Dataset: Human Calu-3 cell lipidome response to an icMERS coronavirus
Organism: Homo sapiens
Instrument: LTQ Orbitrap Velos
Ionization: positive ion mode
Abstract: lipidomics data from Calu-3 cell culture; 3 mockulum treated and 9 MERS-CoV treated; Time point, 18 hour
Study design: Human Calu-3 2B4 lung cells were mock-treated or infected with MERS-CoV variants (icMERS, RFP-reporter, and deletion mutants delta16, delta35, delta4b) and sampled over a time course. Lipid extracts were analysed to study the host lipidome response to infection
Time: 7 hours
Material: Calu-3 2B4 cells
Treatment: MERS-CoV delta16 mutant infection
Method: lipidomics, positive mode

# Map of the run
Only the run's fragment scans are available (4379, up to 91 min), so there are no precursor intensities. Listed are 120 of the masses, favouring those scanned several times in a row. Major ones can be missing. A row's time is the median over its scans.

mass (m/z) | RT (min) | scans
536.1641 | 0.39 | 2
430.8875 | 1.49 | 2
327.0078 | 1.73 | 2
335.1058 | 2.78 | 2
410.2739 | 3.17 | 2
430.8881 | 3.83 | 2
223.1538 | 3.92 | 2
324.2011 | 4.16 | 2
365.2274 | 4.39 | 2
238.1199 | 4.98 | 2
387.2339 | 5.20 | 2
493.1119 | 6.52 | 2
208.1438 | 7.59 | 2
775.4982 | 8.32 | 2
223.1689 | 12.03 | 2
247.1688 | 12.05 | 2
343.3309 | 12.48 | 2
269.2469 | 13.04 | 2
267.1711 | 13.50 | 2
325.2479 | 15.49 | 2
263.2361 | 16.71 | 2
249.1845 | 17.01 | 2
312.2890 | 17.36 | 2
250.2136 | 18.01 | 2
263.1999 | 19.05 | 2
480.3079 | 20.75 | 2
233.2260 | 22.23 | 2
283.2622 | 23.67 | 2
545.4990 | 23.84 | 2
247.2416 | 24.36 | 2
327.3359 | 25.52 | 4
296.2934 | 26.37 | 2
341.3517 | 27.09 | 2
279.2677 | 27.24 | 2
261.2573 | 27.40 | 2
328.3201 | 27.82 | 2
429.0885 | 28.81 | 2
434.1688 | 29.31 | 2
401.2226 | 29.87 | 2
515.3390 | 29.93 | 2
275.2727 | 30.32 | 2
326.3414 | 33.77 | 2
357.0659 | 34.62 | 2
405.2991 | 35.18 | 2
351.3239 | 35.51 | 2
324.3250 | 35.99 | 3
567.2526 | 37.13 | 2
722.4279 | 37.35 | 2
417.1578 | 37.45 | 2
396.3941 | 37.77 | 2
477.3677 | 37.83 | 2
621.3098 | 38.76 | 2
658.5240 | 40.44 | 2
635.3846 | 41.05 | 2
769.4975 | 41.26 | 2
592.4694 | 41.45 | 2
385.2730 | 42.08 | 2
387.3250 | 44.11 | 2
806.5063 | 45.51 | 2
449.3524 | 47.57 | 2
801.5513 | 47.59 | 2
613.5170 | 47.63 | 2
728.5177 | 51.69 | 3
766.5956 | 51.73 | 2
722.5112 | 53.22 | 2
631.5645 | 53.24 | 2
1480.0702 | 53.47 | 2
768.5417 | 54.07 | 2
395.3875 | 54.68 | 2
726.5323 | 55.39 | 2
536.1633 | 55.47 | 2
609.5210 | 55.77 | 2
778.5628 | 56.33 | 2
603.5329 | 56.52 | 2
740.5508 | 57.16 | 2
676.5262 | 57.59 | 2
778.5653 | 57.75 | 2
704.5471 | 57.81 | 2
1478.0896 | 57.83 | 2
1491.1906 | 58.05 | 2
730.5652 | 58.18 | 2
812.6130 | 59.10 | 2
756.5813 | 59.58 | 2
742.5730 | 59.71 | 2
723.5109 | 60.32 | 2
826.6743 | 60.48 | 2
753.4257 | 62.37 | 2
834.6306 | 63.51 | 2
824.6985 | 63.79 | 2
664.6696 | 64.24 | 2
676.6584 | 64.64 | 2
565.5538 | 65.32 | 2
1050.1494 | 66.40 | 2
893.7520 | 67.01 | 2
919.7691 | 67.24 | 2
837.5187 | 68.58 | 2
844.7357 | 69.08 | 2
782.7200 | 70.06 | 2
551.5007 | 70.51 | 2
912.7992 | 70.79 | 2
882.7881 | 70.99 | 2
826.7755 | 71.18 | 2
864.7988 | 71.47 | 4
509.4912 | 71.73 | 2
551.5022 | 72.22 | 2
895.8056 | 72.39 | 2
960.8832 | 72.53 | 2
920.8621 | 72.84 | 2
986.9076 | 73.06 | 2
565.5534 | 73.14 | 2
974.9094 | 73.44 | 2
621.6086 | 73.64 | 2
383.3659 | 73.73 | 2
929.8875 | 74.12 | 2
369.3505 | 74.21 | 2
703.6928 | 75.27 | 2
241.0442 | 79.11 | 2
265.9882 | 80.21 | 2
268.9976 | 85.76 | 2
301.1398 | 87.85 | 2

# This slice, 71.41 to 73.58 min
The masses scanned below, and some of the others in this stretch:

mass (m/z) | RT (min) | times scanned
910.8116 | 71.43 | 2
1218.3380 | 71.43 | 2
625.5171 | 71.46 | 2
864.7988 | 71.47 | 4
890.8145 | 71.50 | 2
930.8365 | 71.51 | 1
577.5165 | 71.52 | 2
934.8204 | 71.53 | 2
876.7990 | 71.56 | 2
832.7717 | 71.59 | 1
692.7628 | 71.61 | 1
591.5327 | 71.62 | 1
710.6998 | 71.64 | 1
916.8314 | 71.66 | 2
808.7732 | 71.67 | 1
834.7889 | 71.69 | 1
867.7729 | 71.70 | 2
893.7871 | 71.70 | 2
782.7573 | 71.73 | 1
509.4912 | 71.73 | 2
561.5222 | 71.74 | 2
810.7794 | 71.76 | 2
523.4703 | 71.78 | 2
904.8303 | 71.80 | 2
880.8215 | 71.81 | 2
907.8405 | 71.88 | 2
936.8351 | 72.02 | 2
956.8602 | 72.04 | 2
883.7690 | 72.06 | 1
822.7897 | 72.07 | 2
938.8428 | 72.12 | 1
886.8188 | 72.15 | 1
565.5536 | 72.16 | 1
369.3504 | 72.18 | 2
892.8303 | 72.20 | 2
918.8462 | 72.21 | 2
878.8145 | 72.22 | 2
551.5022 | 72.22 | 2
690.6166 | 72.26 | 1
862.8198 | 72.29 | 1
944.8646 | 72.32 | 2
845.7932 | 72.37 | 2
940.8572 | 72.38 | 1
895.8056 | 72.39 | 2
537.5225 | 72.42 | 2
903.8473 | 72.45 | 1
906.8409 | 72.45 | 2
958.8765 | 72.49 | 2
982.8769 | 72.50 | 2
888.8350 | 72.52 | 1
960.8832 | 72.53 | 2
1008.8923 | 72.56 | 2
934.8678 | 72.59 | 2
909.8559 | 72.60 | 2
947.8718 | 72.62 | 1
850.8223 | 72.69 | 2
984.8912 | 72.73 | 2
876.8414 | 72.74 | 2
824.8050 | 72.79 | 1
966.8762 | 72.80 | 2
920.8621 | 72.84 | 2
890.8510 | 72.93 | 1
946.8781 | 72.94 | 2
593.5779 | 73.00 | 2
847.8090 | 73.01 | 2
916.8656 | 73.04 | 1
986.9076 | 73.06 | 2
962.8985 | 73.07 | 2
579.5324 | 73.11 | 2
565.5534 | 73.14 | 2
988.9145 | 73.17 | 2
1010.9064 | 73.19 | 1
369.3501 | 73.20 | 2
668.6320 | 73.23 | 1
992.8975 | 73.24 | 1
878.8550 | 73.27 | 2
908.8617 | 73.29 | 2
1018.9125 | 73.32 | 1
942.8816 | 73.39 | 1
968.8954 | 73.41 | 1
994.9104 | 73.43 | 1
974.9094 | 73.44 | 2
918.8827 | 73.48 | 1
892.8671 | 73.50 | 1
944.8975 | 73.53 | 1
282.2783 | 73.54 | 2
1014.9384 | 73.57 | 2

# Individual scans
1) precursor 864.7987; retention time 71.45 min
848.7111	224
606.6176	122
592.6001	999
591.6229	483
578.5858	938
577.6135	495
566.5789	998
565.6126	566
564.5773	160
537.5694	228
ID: Tentative composition C54H106NO6+. A better scan would help confirm this. Confidence 0.79.
Peaks:
- 578.5858 C38H76NO2+
- 592.6001 C39H78NO2+
- 606.6176 C40H80NO2+

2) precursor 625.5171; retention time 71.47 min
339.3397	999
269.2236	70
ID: Tentative composition C39H70NaO4+. Another ion of the same compound would help confirm this. Some main peaks are unassigned, so the spectrum may be mixed.

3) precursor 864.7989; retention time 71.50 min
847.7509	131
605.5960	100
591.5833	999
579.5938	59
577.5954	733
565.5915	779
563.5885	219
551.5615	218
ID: Tentative composition C54H106NO6+. A better scan would help confirm this.

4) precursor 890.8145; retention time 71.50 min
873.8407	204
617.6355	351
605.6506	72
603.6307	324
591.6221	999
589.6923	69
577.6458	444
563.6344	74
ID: Tentative composition C56H108NO6+. Some main peaks are unassigned, so the spectrum may be mixed.

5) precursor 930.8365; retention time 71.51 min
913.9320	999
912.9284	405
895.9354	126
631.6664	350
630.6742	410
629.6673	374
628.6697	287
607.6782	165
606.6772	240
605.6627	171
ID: Tentative composition C59H110NO6+. What was isolated is the M+2 isotope of that ion.

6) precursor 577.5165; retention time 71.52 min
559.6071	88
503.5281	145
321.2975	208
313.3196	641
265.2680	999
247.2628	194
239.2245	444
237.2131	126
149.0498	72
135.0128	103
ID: Composition C37H69O4+; not identified further. A better scan would help confirm this.

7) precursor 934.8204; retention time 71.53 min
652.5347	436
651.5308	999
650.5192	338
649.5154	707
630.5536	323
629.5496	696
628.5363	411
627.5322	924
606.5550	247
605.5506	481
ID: Tentative composition C61H108NO5+.

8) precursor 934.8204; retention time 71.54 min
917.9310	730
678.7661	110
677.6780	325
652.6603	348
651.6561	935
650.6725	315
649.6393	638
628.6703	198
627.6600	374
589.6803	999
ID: Tentative composition C61H108NO5+. A better scan would help confirm this.

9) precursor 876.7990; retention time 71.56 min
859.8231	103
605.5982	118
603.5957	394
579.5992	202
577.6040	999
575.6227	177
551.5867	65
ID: Composition C55H106NO6+; not identified further. A better scan would help confirm this.

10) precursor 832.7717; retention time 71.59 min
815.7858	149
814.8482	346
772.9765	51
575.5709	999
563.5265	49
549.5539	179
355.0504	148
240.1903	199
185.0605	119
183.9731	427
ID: Tentative composition C53H102NO5+. A better scan would help confirm this.

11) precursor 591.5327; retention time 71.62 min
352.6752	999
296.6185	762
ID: Composition C38H71O4+; not identified further. A better scan would help confirm this.

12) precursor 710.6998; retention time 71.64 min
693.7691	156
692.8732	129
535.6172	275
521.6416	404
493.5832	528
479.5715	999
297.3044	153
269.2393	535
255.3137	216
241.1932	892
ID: Tentative composition C45H92NO4+. A better scan would help confirm this.

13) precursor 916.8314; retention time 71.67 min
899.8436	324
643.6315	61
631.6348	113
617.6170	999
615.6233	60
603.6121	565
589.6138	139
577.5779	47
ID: Tentative composition C58H110NO6+. A better scan would help confirm this.

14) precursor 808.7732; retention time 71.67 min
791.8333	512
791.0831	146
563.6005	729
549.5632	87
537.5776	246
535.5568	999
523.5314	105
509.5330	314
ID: Tentative composition C51H102NO5+. A better scan would help confirm this.

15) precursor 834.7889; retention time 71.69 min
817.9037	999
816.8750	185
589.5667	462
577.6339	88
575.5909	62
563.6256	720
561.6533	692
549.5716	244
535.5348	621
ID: Tentative composition C53H104NO5+. A better scan would help confirm this.

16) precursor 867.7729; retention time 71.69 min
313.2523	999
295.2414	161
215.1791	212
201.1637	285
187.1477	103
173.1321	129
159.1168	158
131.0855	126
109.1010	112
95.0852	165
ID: Small ions: 173.1321 C13H17+, 159.1168 C12H15+, 131.0855 C10H11+, 109.1010 C8H13+, 95.0852 C7H11+.

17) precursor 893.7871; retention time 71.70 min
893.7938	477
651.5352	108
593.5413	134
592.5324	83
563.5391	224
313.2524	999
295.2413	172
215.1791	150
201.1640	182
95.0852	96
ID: Small ions: 95.0852 C7H11+.

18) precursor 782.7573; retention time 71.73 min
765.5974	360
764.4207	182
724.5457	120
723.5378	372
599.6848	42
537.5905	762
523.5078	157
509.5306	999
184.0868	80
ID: Tentative composition C49H100NO5+. Some main peaks are unassigned, so the spectrum may be mixed.

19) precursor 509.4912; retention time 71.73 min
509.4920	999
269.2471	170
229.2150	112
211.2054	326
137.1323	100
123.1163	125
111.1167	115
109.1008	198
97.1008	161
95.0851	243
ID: Tentative composition C33H65O3+. A better scan would help confirm this. Confidence 0.78.
Peaks:
- 95.0851 C7H11+
- 97.1008 C7H13+
- 109.1008 C8H13+
- 111.1167 C8H15+
- 123.1163 C9H15+
- 137.1323 C10H17+
- 211.2054 C14H27O+
- 229.2150 C14H29O2+
- 269.2471 C17H33O2+
- 509.4920 C33H65O3+ (precursor)

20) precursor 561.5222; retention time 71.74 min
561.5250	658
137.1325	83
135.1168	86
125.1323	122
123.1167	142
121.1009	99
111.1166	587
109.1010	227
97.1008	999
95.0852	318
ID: Ranked ion formulas (unconfirmed): C37H69O3+ 0.89. Under C37H69O3+: assigned product ions: 137.1325 C10H17+, 135.1168 C10H15+, 125.1323 C9H17+, 123.1167 C9H15+, 121.1009 C9H13+, 111.1166 C8H15+, 109.1010 C8H13+, 97.1008 C7H13+, 95.0852 C7H11+.

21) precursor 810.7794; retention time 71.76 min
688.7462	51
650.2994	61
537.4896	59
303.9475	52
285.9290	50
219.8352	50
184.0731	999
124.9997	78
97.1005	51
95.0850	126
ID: Small ions: 97.1005 C7H13+, 95.0850 C7H11+.

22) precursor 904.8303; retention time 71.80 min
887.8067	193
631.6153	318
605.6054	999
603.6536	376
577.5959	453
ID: Composition C57H110NO6+; not identified further. A better scan would help confirm this.

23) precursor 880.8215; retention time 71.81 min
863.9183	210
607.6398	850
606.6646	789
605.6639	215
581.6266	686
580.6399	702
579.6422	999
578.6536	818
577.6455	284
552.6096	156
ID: Tentative composition C55H108NO6+. What was isolated is the M+2 isotope of that ion. Confidence 0.75.

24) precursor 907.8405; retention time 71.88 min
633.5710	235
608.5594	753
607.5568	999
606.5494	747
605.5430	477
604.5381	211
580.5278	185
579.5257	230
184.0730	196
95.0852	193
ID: Tentative composition C56H111N2O6+. Another ion of the same compound would help confirm this.

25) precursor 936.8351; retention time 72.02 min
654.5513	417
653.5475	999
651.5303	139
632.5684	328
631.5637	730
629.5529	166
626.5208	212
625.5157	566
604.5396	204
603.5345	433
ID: Tentative composition C61H110NO5+.
Peaks:
- 603.5345 C39H71O4+
- 625.5157 C41H69O4+
- 631.5637 C41H75O4+
- 653.5475 C43H73O4+

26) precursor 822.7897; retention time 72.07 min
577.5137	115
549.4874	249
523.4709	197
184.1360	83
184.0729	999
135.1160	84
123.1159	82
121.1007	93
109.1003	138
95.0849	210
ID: Small ions: 121.1007 C9H13+, 95.0849 C7H11+.

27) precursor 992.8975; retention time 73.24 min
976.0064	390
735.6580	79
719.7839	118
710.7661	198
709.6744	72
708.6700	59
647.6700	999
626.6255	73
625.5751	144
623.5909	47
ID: Tentative composition C65H118NO5+. Confidence 0.55.
Peaks:
- 625.5751 C39H77O5+
- 647.6700 C44H87O2+

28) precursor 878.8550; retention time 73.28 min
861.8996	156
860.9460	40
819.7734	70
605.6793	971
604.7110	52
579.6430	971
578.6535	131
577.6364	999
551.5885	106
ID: Tentative composition C56H112NO5+. A better scan would help confirm this.

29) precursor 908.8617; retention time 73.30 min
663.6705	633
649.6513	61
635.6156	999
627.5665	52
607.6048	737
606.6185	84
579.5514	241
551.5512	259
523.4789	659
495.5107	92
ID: Composition C57H114NO6+; not identified further.

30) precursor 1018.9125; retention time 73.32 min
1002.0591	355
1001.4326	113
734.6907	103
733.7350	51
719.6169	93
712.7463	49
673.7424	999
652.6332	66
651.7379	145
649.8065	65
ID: Tentative composition C67H120NO5+. A better scan would help confirm this. Confidence 0.73.
Peaks:
- 734.6907 C51H90O2+•

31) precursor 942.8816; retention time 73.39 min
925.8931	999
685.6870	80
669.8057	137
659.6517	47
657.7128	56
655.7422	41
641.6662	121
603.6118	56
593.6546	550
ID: Tentative composition C61H116NO5+. A better scan would help confirm this. Some main peaks are unassigned, so the spectrum may be mixed.

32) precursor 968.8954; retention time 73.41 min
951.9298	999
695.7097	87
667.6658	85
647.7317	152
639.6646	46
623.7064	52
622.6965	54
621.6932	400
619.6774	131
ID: Tentative composition C63H118NO5+. A better scan would help confirm this. Some main peaks are unassigned, so the spectrum may be mixed.

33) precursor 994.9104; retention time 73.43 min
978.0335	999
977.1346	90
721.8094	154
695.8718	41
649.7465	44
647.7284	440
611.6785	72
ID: Tentative composition C65H120NO5+. Another ion of the same compound would help confirm this.

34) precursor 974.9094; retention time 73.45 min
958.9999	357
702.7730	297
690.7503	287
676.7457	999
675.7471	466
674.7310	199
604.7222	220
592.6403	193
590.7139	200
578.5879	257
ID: Tentative composition C62H120NO6+.

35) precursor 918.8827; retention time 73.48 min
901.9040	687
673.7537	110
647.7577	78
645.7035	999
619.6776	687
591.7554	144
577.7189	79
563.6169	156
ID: Tentative composition C59H116NO5+. A better scan would help confirm this.

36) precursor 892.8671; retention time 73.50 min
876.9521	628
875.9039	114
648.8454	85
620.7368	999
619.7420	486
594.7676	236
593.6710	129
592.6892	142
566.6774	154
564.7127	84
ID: Tentative composition C57H114NO5+.

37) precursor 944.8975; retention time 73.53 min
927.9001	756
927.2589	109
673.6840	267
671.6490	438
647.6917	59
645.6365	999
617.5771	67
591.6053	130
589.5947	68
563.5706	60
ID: Tentative composition C61H118NO5+.

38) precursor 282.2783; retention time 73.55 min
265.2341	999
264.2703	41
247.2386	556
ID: Tentative composition C18H36NO+. Some main peaks are unassigned, so the spectrum may be mixed.

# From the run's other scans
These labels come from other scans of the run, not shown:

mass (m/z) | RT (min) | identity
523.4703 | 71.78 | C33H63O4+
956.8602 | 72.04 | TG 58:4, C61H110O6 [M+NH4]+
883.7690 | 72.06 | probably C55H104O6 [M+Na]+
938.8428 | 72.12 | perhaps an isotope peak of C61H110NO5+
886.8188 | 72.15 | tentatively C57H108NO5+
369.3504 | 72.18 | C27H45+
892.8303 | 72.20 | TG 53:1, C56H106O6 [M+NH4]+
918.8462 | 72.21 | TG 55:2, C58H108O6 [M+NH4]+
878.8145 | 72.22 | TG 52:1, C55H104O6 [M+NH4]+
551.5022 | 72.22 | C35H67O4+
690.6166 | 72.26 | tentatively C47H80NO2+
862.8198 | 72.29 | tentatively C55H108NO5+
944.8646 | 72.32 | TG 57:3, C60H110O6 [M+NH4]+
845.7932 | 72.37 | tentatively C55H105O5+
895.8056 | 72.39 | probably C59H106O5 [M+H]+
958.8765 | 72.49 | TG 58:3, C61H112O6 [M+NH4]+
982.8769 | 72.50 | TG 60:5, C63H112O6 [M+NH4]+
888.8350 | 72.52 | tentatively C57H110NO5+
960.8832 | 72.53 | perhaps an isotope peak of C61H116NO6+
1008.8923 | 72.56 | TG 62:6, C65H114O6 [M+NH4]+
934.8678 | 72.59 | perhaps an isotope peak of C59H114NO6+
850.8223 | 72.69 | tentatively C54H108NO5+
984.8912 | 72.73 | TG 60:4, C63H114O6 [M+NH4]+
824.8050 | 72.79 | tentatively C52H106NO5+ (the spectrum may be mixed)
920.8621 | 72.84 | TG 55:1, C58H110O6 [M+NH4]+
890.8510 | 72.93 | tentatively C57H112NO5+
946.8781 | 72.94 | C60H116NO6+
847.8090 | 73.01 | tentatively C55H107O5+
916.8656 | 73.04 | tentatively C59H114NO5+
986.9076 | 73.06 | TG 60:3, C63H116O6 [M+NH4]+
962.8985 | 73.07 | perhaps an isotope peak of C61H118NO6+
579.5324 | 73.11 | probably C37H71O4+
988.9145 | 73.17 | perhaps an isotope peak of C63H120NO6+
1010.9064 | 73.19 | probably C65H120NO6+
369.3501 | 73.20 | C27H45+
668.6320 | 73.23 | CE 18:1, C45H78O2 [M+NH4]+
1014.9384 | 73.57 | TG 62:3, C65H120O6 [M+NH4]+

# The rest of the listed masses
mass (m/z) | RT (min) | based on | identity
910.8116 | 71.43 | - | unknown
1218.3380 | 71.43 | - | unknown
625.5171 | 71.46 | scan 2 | tentatively C39H70NaO4+ (the spectrum may be mixed)
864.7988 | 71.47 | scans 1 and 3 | tentatively C54H106NO6+
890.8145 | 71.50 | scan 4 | tentatively C56H108NO6+ (the spectrum may be mixed)
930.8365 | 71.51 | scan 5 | perhaps an isotope peak of C59H110NO6+
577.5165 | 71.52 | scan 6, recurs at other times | probably C37H69O4+ (perhaps background, or a peak's tail)
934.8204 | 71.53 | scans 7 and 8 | tentatively C61H108NO5+
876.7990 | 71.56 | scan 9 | probably C55H106NO6+
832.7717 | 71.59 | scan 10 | tentatively C53H102NO5+
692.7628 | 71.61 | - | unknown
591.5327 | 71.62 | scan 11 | probably C38H71O4+
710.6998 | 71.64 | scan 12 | tentatively C45H92NO4+
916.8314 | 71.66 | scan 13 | tentatively C58H110NO6+
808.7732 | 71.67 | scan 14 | tentatively C51H102NO5+
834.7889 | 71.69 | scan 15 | tentatively C53H104NO5+
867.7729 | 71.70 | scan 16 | unknown
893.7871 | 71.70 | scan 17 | unknown
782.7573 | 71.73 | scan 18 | tentatively C49H100NO5+ (the spectrum may be mixed)
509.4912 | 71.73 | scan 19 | tentatively C33H65O3+
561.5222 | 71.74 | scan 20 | unknown
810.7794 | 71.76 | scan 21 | unknown
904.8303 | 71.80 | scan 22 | probably C57H110NO6+
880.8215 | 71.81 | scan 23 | perhaps an isotope peak of C55H108NO6+
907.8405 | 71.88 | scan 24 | tentatively C56H111N2O6+
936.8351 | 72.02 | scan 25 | tentatively C61H110NO5+
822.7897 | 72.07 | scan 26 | unknown
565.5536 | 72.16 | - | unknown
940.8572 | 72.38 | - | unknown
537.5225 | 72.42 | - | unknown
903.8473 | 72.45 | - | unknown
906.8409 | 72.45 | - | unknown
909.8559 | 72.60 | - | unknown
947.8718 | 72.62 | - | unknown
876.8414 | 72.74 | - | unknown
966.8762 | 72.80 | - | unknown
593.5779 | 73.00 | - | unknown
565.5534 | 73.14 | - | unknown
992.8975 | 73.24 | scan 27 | tentatively C65H118NO5+
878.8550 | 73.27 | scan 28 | tentatively C56H112NO5+
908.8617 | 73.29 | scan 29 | probably C57H114NO6+
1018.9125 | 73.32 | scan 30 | tentatively C67H120NO5+
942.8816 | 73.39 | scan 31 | tentatively C61H116NO5+ (the spectrum may be mixed)
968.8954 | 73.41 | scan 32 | tentatively C63H118NO5+ (the spectrum may be mixed)
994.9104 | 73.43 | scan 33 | tentatively C65H120NO5+
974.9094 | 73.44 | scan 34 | tentatively C62H120NO6+
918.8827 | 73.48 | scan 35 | tentatively C59H116NO5+
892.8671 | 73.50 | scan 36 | tentatively C57H114NO5+
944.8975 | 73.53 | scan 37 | tentatively C61H118NO5+
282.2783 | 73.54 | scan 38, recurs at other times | tentatively C18H36NO+ (the spectrum may be mixed) (perhaps background, or a peak's tail)